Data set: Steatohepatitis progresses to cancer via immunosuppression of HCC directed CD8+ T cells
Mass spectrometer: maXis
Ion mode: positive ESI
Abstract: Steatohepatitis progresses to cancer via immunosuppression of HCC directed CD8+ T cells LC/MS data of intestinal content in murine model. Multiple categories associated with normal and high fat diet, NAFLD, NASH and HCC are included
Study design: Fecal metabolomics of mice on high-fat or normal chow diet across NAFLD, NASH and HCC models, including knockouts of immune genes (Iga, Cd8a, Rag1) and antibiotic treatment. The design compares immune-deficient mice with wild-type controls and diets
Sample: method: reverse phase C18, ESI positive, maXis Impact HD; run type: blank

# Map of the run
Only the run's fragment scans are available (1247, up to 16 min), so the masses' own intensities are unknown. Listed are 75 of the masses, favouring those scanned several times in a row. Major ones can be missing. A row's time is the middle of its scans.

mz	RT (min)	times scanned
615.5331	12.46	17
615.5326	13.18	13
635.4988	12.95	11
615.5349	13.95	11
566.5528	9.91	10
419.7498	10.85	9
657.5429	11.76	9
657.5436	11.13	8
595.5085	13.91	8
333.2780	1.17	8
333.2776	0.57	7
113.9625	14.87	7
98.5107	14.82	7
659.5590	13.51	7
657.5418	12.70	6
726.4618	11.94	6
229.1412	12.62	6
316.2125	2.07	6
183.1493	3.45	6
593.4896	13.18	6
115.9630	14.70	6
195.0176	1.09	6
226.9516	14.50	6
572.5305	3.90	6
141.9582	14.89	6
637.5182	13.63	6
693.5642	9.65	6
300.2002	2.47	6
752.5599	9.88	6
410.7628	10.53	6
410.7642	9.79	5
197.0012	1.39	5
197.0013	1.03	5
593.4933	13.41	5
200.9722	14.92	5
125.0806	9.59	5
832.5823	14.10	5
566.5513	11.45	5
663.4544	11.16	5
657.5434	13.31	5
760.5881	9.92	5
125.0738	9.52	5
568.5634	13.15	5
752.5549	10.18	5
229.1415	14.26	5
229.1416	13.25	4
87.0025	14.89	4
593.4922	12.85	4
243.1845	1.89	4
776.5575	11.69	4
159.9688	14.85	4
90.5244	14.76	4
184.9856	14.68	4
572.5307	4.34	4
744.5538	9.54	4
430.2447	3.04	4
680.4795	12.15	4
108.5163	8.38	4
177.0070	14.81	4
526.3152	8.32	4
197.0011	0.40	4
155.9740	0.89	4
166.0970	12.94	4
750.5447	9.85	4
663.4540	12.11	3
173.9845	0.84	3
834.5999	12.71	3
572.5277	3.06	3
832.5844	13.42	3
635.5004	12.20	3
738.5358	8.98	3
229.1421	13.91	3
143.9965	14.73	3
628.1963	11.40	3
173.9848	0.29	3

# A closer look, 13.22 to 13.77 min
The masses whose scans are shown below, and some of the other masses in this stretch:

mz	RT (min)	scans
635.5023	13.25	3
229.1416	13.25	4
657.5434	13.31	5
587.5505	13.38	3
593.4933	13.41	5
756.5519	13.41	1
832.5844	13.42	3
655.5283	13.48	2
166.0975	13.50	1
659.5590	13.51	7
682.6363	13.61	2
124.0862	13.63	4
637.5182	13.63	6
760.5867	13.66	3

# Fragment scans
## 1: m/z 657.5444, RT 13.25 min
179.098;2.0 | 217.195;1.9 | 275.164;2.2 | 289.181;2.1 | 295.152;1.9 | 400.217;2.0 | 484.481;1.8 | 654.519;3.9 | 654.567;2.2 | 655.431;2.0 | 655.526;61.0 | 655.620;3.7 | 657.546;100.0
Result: Best ion formula, uncertain: C40H74NaO5+. This scan alone may not settle the call.

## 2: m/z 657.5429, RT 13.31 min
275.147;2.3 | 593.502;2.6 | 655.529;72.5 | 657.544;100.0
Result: Best ion formula, uncertain: C40H74NaO5+. This scan alone may not settle the call.

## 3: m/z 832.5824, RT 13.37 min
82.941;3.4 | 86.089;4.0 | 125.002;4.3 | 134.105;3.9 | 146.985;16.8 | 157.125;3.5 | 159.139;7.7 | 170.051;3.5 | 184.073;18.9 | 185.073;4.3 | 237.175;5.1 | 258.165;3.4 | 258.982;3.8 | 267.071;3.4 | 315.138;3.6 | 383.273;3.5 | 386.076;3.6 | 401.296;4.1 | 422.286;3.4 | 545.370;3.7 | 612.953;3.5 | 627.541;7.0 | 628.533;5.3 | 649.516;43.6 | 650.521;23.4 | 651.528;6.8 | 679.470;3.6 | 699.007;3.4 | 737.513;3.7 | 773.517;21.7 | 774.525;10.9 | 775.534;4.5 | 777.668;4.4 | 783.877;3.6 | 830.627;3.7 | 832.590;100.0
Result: Tentatively the lipid PC 38:4 (C46H84NO8P, [M+Na]+). Estimated probability 0.63.
Peak formulas, by exact mass:
  832.590 C46H84NNaO8P+ (precursor)
  773.517 C43H75NaO8P+ (loss of C3H9N)
  258.165 C11H25NNaO4+
  159.139 C9H19O2+
  146.985 C4H4O4P+

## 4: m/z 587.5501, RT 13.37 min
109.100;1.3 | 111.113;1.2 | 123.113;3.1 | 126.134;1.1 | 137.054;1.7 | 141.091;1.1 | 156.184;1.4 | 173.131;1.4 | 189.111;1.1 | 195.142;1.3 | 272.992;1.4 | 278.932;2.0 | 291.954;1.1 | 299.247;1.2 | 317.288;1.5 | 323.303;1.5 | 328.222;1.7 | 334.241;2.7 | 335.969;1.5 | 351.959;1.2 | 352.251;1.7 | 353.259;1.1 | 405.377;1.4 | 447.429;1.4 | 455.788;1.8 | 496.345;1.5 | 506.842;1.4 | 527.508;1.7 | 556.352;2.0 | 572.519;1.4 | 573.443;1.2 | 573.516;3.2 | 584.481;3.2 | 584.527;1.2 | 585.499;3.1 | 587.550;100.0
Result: The ion is C36H72N2NaO2+. Another ion of the same compound would help confirm this.

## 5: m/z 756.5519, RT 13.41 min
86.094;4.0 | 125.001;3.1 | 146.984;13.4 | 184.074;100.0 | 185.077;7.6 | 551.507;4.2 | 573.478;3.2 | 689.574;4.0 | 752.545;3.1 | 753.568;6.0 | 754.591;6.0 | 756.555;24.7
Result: Likely formula C42H78NO8P ([M+H]+, ion C42H79NO8P+). Estimated probability 0.91.
Peak formulas, by exact mass:
  756.555 C42H79NO8P+ (precursor)
  551.507 C35H67O4+
  146.984 C4H4O4P+

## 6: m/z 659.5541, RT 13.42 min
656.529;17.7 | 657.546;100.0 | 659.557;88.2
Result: Best ion formula, uncertain: C42H75O5+. This scan alone may not settle the call.

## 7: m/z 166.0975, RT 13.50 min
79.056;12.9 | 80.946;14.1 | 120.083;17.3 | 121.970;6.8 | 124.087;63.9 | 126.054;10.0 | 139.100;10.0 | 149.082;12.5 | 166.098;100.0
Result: Best ion formula, uncertain: C8H12N3O+. This scan alone may not settle the call.

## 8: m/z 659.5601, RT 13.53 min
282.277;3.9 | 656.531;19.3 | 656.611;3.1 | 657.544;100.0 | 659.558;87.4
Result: Likely inorganic or metal-containing ion. Estimated probability 0.80.

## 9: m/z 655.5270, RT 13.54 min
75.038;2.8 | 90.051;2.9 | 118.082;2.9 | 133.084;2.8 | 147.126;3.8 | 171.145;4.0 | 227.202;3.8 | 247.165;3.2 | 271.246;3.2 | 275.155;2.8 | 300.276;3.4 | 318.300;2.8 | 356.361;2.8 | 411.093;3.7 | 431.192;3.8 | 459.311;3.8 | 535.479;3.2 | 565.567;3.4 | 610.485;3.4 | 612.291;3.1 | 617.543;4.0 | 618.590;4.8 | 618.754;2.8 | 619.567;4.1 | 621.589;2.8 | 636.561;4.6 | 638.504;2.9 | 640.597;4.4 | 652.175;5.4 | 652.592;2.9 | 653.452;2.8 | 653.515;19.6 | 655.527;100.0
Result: Best ion formula, uncertain: C42H71O5+. Another ion of the same compound would help confirm this.

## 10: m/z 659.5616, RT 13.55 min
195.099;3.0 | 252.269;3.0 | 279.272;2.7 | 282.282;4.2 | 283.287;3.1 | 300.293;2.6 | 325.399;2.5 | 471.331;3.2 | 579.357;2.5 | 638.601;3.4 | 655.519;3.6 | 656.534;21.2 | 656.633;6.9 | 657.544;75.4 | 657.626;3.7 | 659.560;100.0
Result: Likely inorganic or metal-containing ion. Estimated probability 0.80.

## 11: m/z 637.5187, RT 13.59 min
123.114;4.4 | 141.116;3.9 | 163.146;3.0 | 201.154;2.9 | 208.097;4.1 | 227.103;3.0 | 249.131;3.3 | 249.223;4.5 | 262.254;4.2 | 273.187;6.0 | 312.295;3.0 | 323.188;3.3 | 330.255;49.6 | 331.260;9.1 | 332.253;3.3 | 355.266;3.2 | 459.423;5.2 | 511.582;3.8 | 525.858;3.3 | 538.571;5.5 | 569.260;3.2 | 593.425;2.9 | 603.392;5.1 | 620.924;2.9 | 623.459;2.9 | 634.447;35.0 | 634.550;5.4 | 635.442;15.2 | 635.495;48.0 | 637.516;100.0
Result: Best ion formula, uncertain: C40H70NaO4+. Another ion of the same compound would help confirm this.

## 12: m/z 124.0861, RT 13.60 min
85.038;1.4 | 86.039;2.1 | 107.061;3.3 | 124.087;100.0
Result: Likely formula C6H9N3 ([M+H]+, ion C6H10N3+).

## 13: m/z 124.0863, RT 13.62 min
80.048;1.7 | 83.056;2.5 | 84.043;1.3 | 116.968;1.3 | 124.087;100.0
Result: The ion is C6H10N3+. This scan alone may not settle the call.

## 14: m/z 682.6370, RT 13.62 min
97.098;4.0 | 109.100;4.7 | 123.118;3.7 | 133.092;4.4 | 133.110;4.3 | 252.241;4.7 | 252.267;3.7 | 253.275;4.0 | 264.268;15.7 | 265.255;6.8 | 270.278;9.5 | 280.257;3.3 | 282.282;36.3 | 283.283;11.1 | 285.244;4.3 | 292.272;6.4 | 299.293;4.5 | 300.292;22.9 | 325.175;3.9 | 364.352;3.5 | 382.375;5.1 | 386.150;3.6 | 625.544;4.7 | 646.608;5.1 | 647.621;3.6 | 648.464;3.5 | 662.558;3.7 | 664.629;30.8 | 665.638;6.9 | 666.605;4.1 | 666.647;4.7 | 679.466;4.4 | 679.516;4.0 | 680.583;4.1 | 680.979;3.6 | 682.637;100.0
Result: The ion is C42H84NO5+. Estimated probability 0.95.
Peak formulas, by exact mass:
  682.637 C42H84NO5+ (precursor)
  666.605 C41H80NO5+ (loss of CH4)
  664.629 C42H82NO4+ (loss of H2O)
  646.608 C42H80NO3+ (loss of 2 H2O)
  300.292 C18H38NO2+
  299.293 C19H39O2+
  285.244 C17H33O3+
  270.278 C17H36NO+
  265.255 C18H33O+
  264.268 C18H34N+
  252.267 C17H34N+
  123.118 C9H15+
  109.100 C8H13+

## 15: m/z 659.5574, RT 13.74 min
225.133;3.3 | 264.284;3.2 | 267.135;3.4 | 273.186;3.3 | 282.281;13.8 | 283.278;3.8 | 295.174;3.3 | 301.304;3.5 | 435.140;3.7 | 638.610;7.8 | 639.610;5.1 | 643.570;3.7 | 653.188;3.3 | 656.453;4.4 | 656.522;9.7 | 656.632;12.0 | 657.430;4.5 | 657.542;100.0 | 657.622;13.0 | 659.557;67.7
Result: Best ion formula, uncertain: C42H75O5+. This scan alone may not settle the call.

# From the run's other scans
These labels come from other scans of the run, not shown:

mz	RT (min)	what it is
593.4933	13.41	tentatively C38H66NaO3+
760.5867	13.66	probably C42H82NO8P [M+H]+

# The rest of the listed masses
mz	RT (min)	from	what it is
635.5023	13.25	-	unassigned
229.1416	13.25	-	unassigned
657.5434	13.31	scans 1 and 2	tentatively C40H74NaO5+
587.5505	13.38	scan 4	probably C36H72N2NaO2+
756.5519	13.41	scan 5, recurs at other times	probably C42H78NO8P [M+H]+ (perhaps background, or a peak's tail)
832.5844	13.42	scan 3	tentatively PC 38:4, C46H84NO8P [M+Na]+
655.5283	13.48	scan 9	tentatively C42H71O5+
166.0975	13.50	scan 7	tentatively C8H12N3O+
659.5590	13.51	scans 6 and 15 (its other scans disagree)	tentatively C42H75O5+
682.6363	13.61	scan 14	C42H84NO5+
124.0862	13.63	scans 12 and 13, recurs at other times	probably C6H9N3 [M+H]+ (perhaps background, or a peak's tail)
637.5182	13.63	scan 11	tentatively C40H70NaO4+